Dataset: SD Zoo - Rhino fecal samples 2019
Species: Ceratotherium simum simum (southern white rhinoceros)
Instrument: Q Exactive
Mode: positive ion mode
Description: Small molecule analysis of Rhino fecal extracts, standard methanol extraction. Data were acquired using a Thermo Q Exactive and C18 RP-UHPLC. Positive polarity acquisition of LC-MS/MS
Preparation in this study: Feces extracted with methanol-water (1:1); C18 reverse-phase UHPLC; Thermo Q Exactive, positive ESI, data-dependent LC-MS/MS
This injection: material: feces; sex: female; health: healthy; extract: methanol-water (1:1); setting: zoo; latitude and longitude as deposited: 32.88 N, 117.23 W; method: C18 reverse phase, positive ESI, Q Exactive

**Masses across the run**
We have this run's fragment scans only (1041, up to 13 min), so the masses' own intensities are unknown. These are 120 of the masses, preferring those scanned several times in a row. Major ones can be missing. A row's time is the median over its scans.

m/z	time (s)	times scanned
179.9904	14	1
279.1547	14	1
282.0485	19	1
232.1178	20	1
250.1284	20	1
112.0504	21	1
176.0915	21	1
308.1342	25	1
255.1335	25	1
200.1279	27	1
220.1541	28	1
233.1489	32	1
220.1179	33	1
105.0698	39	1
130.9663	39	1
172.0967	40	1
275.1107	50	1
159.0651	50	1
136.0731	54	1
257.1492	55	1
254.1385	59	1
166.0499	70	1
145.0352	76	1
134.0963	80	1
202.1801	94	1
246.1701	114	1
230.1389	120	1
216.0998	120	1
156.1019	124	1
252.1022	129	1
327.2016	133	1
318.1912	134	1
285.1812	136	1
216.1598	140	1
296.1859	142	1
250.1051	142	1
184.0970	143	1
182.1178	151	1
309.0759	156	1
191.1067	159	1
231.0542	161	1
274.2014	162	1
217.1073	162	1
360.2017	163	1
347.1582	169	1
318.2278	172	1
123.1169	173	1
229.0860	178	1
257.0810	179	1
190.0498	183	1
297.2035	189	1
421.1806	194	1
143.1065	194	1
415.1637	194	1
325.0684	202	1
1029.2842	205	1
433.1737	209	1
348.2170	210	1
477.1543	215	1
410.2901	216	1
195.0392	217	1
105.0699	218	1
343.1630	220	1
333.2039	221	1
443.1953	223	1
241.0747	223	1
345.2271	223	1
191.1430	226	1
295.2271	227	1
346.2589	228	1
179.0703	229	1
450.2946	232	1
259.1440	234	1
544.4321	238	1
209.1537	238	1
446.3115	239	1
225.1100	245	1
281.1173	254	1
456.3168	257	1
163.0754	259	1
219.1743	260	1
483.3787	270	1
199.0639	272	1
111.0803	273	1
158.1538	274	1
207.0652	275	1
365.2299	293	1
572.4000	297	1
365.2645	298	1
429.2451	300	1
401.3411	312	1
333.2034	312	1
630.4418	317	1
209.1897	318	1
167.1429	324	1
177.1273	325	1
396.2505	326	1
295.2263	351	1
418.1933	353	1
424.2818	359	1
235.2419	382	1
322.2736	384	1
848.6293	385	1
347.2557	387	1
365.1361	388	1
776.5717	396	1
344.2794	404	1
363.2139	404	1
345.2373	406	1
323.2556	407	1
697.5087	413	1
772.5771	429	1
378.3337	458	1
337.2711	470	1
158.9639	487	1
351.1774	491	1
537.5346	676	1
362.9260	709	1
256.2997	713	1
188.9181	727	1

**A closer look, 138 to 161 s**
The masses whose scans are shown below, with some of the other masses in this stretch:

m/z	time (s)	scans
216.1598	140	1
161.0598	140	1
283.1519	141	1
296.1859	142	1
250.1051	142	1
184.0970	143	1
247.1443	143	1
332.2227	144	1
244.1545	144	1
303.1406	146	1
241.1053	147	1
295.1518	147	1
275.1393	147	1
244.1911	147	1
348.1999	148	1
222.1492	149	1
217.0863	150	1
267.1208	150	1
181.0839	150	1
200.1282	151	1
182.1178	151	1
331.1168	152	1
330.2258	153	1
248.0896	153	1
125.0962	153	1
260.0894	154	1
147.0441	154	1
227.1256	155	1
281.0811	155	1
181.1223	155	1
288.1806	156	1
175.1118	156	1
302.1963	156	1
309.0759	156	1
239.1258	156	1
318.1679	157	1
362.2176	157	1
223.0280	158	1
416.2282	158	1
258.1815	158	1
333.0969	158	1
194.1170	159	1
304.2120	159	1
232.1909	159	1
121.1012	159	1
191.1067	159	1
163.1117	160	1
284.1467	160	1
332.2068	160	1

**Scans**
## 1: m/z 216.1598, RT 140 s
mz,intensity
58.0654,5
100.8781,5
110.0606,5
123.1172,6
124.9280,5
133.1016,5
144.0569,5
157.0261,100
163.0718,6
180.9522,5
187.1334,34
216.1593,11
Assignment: Ion formula probably C11H22NO3+. A better scan would help confirm this. Some main peaks are unassigned, so the spectrum may be mixed.

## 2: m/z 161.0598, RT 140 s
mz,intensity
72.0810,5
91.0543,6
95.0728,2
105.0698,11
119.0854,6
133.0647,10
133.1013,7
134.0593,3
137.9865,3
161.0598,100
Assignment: Composition C10H9O2+; not identified further.
Peak assignments: m/z 161.0598 C10H9O2+ (precursor); m/z 133.0647 C9H9O+ (loss of CO); m/z 105.0698 C8H9+ (loss of C2O2); m/z 91.0543 C7H7+ (loss of C3H2O2)

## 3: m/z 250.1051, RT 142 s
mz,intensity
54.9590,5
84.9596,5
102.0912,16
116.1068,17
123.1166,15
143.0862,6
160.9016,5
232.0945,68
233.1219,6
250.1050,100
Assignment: C11H17NNaO4+; most likely C11H17NO4 as [M+Na]+. No structure assigned.
Ranked candidates for C11H17NO4 [M+Na]+: Dimetofrine, CNCC(O)c1cc(OC)c(O)c(OC)c1 0.16; none of these 0.84
Peak assignments: m/z 250.1050 C11H17NNaO4+ (precursor); m/z 232.0945 C11H15NNaO3+ (loss of H2O); m/z 123.1166 C9H15+; m/z 116.1068 C6H14NO+; m/z 102.0912 C5H12NO+

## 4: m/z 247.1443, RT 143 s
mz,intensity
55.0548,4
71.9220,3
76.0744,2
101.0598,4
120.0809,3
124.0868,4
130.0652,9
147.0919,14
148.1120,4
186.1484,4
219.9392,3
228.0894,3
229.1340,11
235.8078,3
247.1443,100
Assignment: Composition C14H19N2O2+; not identified further.
Peak assignments: m/z 247.1443 C14H19N2O2+ (precursor); m/z 229.1340 C14H17N2O+ (loss of H2O); m/z 148.1120 C10H14N+ (loss of C4H5NO2); m/z 147.0919 C9H11N2+; m/z 130.0652 C9H8N+; m/z 120.0809 C8H10N+; m/z 101.0598 C5H9O2+; m/z 55.0548 C4H7+

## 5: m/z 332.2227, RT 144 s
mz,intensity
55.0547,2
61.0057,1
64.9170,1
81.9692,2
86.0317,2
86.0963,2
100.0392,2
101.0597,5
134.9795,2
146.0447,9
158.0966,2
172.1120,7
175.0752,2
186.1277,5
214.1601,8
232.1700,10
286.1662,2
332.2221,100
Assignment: Ion formula probably C20H30NO3+. A better scan would help confirm this.
Peak assignments: m/z 332.2221 C20H30NO3+ (precursor); m/z 232.1700 C15H22NO+; m/z 214.1601 C15H20N+; m/z 186.1277 C13H16N+; m/z 175.0752 C11H11O2+; m/z 172.1120 C12H14N+; m/z 158.0966 C11H12N+; m/z 101.0597 C5H9O2+; m/z 100.0392 C4H6NO2+; m/z 86.0963 C5H12N+; m/z 55.0547 C4H7+

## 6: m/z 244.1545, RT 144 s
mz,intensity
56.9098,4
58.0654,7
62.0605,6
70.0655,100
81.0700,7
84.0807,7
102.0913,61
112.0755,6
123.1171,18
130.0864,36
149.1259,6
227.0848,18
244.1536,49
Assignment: Ion formula probably C12H22NO4+.
Peak assignments: m/z 244.1536 C12H22NO4+ (precursor); m/z 130.0864 C6H12NO2+; m/z 123.1171 C9H15+; m/z 112.0755 C6H10NO+; m/z 102.0913 C5H12NO+; m/z 84.0807 C5H10N+; m/z 81.0700 C6H9+; m/z 70.0655 C4H8N+; m/z 62.0605 C2H8NO+; m/z 58.0654 C3H8N+

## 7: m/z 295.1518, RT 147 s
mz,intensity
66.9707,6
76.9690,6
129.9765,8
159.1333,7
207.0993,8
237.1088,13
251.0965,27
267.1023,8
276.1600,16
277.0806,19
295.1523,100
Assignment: Ion formula probably C14H24NaO5+. A better scan would help confirm this.

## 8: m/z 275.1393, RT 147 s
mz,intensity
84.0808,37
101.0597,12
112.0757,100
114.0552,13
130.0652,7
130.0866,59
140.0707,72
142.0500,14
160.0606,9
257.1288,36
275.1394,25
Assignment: C15H19N2O3+; most likely C15H18N2O3 as [M+H]+. No structure assigned.
Ranked candidates for C15H18N2O3 [M+H]+: O=C(O)CCCCNCC(=O)c1c[nH]c2ccccc12 (in silico) 0.10; none of these 0.90
Peak assignments: m/z 275.1394 C15H19N2O3+ (precursor); m/z 257.1288 C15H17N2O2+ (loss of H2O); m/z 142.0500 C6H8NO3+; m/z 140.0707 C7H10NO2+; m/z 130.0866 C6H12NO2+; m/z 130.0652 C9H8N+; m/z 114.0552 C5H8NO2+; m/z 112.0757 C6H10NO+; m/z 101.0597 C5H9O2+; m/z 84.0808 C5H10N+

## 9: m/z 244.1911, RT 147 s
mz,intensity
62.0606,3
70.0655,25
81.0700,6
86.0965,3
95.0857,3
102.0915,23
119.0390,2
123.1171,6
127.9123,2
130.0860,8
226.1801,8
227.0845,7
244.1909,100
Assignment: Composition C13H26NO3+; not identified further.
Peak assignments: m/z 244.1909 C13H26NO3+ (precursor); m/z 226.1801 C13H24NO2+ (loss of H2O); m/z 130.0860 C6H12NO2+; m/z 123.1171 C9H15+; m/z 102.0915 C5H12NO+; m/z 95.0857 C7H11+; m/z 86.0965 C5H12N+; m/z 81.0700 C6H9+; m/z 70.0655 C4H8N+; m/z 62.0606 C2H8NO+

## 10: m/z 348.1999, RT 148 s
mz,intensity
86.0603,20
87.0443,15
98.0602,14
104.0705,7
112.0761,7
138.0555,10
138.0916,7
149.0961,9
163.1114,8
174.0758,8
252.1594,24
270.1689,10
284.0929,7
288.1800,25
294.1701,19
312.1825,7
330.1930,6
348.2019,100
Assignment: Ion formula probably C16H30NO7+.
Peak assignments: m/z 348.2019 C16H30NO7+ (precursor); m/z 294.1701 C16H24NO4+ (loss of 3 H2O); m/z 288.1800 C14H26NO5+ (loss of C2H4O2); m/z 252.1594 C14H22NO3+; m/z 174.0758 C7H12NO4+; m/z 163.1114 C11H15O+; m/z 149.0961 C10H13O+; m/z 138.0916 C8H12NO+; m/z 138.0555 C7H8NO2+; m/z 112.0761 C6H10NO+; m/z 104.0705 C4H10NO2+; m/z 98.0602 C5H8NO+; m/z 87.0443 C4H7O2+; m/z 86.0603 C4H8NO+

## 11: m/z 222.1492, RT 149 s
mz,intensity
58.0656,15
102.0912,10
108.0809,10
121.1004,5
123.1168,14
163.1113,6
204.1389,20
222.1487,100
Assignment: Composition C13H20NO2+; not identified further.
Peak assignments: m/z 222.1487 C13H20NO2+ (precursor); m/z 204.1389 C13H18NO+ (loss of H2O); m/z 163.1113 C11H15O+ (loss of C2H5NO); m/z 123.1168 C9H15+ (loss of C4H5NO2); m/z 121.1004 C9H13+; m/z 108.0809 C7H10N+; m/z 102.0912 C5H12NO+; m/z 58.0656 C3H8N+

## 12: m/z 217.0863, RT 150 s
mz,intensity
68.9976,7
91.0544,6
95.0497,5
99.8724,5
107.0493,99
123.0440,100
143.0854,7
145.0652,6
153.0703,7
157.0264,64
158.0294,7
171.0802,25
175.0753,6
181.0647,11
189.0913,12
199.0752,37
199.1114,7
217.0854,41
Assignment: Ion formula probably C13H13O3+.
Peak assignments: m/z 217.0854 C13H13O3+ (precursor); m/z 199.0752 C13H11O2+ (loss of H2O); m/z 189.0913 C12H13O2+ (loss of CO); m/z 181.0647 C13H9O+ (loss of 2 H2O); m/z 175.0753 C11H11O2+ (loss of C2H2O); m/z 171.0802 C12H11O+ (loss of CH2O2); m/z 153.0703 C12H9+ (loss of CH2O2 + H2O); m/z 145.0652 C10H9O+ (loss of C3H4O2); m/z 143.0854 C11H11+ (loss of C2H2O3); m/z 123.0440 C7H7O2+ (loss of C6H6O); m/z 107.0493 C7H7O+; m/z 95.0497 C6H7O+; m/z 91.0544 C7H7+; m/z 68.9976 C3HO2+

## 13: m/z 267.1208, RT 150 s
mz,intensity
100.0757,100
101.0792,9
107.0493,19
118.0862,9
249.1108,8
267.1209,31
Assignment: Small ions: 118.0862 C5H12NO2+, 100.0757 C5H10NO+.

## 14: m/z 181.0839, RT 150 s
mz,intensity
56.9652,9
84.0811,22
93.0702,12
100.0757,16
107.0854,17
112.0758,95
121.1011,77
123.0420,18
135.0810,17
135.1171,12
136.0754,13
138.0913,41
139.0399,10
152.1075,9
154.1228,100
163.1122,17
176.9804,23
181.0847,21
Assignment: Small ions: 136.0754 C8H10NO+, 121.1011 C9H13+, 112.0758 C6H10NO+, 107.0854 C8H11+, 100.0757 C5H10NO+.

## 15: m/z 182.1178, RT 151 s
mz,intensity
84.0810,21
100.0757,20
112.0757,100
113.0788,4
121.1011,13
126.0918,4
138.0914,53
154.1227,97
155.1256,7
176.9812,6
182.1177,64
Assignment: Composition C10H16NO2+; not identified further.
Ranked candidates for C10H17NO3 [M+H-H2O]+: 5-(2-oxopiperidin-1-yl)pentanoic acid, O=C(O)CCCCN1CCCCC1=O 0.44; none of these 0.56
Peak assignments: m/z 182.1177 C10H16NO2+ (precursor); m/z 154.1227 C9H16NO+ (loss of CO); m/z 138.0914 C8H12NO+ (loss of C2H4O); m/z 126.0918 C7H12NO+ (loss of C3H4O); m/z 121.1011 C9H13+ (loss of CH3NO2); m/z 112.0757 C6H10NO+ (loss of C4H6O); m/z 100.0757 C5H10NO+ (loss of C5H6O); m/z 84.0810 C5H10N+ (loss of C5H6O2)

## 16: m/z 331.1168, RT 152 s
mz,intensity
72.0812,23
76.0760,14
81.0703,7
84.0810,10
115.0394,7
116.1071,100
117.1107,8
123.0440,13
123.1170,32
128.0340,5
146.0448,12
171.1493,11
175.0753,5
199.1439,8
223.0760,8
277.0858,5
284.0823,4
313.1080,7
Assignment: Small ions: 171.1493 C9H19N2O+, 146.0448 C5H8NO4+, 123.1170 C9H15+, 123.0440 C7H7O2+, 116.1071 C6H14NO+, 115.0394 C5H7O3+, 84.0810 C5H10N+, 81.0703 C6H9+, 76.0760 C3H10NO+, 72.0812 C4H10N+. Tentative formulas, best first: C13H20ClN4O4+, score 0.12.

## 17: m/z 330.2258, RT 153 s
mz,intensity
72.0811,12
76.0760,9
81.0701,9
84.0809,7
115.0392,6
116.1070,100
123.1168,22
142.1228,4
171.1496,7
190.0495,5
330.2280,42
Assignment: C17H32NO5+; most likely C17H31NO5 as [M+H]+. No structure assigned.
Ranked candidates for C17H31NO5 [M+H]+: COCCN1C(C)(C)CC(OC(=O)CCCC(=O)O)CC1(C)C (in silico) 0.09; COCCN1C(C)(C)CC(OC(=O)CCC(=O)OC)CC1(C)C (in silico) 0.06; none of these 0.85
Peak assignments: m/z 330.2280 C17H32NO5+ (precursor); m/z 142.1228 C8H16NO+; m/z 123.1168 C9H15+; m/z 116.1070 C6H14NO+; m/z 115.0392 C5H7O3+; m/z 84.0809 C5H10N+; m/z 81.0701 C6H9+; m/z 76.0760 C3H10NO+; m/z 72.0811 C4H10N+

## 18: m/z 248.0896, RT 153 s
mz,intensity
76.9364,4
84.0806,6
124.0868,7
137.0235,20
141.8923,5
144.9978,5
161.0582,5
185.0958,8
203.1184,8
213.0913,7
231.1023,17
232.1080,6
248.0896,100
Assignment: Ion formula probably C11H15NNaO4+.

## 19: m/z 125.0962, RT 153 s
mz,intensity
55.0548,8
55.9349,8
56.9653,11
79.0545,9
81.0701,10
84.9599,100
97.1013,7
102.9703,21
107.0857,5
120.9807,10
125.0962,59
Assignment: C8H13O+; most likely C8H12O as [M+H]+. No structure assigned. Some main peaks are unassigned, so the spectrum may be mixed.

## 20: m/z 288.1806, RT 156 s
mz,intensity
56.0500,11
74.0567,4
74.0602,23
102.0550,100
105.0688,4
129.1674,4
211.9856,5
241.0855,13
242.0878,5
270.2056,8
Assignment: C14H26NO5+; most likely C14H25NO5 as [M+H]+. No structure assigned. Likely class: Carboxylic acids and derivatives.
Peak assignments: m/z 102.0550 C4H8NO2+; m/z 74.0602 C3H8NO+; m/z 56.0500 C3H6N+

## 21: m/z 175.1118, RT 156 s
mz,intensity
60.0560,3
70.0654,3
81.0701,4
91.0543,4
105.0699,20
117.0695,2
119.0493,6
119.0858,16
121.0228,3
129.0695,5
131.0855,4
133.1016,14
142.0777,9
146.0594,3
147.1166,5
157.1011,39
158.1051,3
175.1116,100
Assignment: Composition C12H15O+; not identified further.
Peak assignments: m/z 175.1116 C12H15O+ (precursor); m/z 157.1011 C12H13+ (loss of H2O); m/z 147.1166 C11H15+ (loss of CO); m/z 142.0777 C11H10+•; m/z 133.1016 C10H13+ (loss of C2H2O); m/z 131.0855 C10H11+ (loss of C2H4O); m/z 129.0695 C10H9+ (loss of C2H6O); m/z 119.0858 C9H11+ (loss of C3H4O); m/z 119.0493 C8H7O+ (loss of C4H8); m/z 117.0695 C9H9+ (loss of C3H6O); m/z 105.0699 C8H9+ (loss of C4H6O); m/z 91.0543 C7H7+ (loss of C5H8O); m/z 81.0701 C6H9+ (loss of C6H6O)

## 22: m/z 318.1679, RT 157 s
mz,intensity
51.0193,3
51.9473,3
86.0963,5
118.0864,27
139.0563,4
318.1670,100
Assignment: C16H25NNaO4+; most likely C16H25NO4 as [M+Na]+. No structure assigned.
Peak assignments: m/z 318.1670 C16H25NNaO4+ (precursor); m/z 118.0864 C5H12NO2+; m/z 86.0963 C5H12N+

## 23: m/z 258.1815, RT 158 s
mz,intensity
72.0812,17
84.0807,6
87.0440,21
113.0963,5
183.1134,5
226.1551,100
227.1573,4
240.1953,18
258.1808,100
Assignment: Ion formula probably C12H24N3O3+. A better scan would help confirm this.
Peak assignments: m/z 258.1808 C12H24N3O3+ (precursor); m/z 226.1551 C11H20N3O2+ (loss of CH4O); m/z 183.1134 C9H15N2O2+ (loss of C3H9NO); m/z 113.0963 C7H13O+; m/z 87.0440 C4H7O2+; m/z 84.0807 C5H10N+; m/z 72.0812 C4H10N+

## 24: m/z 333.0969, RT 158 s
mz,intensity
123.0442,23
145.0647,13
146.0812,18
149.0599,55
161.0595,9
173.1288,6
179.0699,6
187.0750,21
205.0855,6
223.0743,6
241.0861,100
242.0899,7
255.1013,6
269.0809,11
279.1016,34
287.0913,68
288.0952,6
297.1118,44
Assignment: C17H17O7+; most likely C17H16O7 as [M+H]+. No structure assigned.
Peak assignments: m/z 287.0913 C16H15O5+ (loss of CH2O2); m/z 269.0809 C16H13O4+ (loss of CH2O2 + H2O); m/z 255.1013 C16H15O3+ (loss of CH2O4); m/z 241.0861 C15H13O3+ (loss of C2H4O4); m/z 205.0855 C12H13O3+; m/z 187.0750 C12H11O2+; m/z 179.0699 C10H11O3+; m/z 161.0595 C10H9O2+; m/z 149.0599 C9H9O2+; m/z 145.0647 C10H9O+; m/z 123.0442 C7H7O2+

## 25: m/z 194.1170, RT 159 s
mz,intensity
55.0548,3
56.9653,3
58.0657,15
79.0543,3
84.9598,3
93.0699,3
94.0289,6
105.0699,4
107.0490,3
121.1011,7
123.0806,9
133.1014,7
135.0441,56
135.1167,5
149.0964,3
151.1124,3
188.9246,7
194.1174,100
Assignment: Ion formula probably C11H16NO2+.
Peak assignments: m/z 194.1174 C11H16NO2+ (precursor); m/z 151.1124 C10H15O+ (loss of HNCO); m/z 149.0964 C10H13O+ (loss of CH3NO); m/z 135.1167 C10H15+ (loss of CHNO2); m/z 135.0441 C8H7O2+ (loss of C3H9N); m/z 133.1014 C10H13+ (loss of CH3NO2); m/z 123.0806 C8H11O+ (loss of C3H5NO); m/z 121.1011 C9H13+ (loss of C2H3NO2); m/z 107.0490 C7H7O+ (loss of C4H9NO); m/z 105.0699 C8H9+ (loss of C3H7NO2); m/z 94.0289 C5H4NO+; m/z 93.0699 C7H9+; m/z 79.0543 C6H7+; m/z 58.0657 C3H8N+; m/z 55.0548 C4H7+

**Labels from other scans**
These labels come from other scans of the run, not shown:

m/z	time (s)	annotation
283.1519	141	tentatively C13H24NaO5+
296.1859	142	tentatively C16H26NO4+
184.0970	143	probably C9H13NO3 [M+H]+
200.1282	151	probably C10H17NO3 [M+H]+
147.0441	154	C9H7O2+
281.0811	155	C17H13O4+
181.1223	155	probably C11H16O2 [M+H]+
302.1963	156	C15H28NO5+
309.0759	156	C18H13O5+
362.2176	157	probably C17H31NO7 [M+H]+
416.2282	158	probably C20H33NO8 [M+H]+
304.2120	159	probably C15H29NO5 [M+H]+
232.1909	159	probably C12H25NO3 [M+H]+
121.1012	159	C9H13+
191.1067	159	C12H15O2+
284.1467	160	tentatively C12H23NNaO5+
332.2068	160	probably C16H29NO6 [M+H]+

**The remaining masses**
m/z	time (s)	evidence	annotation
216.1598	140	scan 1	tentatively C11H22NO3+ (the spectrum may be mixed)
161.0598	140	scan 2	C10H9O2+
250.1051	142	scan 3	probably C11H17NO4 [M+Na]+
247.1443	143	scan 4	C14H19N2O2+
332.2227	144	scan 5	tentatively C20H30NO3+
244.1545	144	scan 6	tentatively C12H22NO4+
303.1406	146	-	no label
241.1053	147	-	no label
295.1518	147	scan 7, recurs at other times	tentatively C14H24NaO5+ (perhaps background, or a peak's tail)
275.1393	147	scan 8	probably C15H18N2O3 [M+H]+
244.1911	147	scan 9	C13H26NO3+
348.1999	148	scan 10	tentatively C16H30NO7+
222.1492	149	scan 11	C13H20NO2+
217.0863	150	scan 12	tentatively C13H13O3+
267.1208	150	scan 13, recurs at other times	no label (perhaps background, or a peak's tail)
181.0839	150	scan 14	no label
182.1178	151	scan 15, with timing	probably [M+H-H2O]+ of the molecule that gives 200.1282 (C10H17NO3)
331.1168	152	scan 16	no label
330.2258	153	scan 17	probably C17H31NO5 [M+H]+
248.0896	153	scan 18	tentatively C11H15NNaO4+
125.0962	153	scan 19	probably C8H12O [M+H]+ (the spectrum may be mixed)
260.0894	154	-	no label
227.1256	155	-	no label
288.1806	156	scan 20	probably C14H25NO5 [M+H]+
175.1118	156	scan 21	C12H15O+
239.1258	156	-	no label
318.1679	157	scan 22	probably C16H25NO4 [M+Na]+
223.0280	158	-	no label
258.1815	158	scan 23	tentatively C12H24N3O3+
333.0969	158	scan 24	probably C17H16O7 [M+H]+
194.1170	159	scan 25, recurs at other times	tentatively C11H16NO2+ (perhaps background, or a peak's tail)
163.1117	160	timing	probably [M+H-H2O]+ of the molecule that gives 181.1223 (C11H16O2)

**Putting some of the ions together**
- At 151 s, 2 masses probably come from one molecule, C10H17NO3: 200.1282 [M+H]+ and 182.1178 [M+H-H2O]+.
- At 155 s, 2 masses probably come from one molecule, C11H16O2: 181.1223 [M+H]+ and 163.1117 [M+H-H2O]+.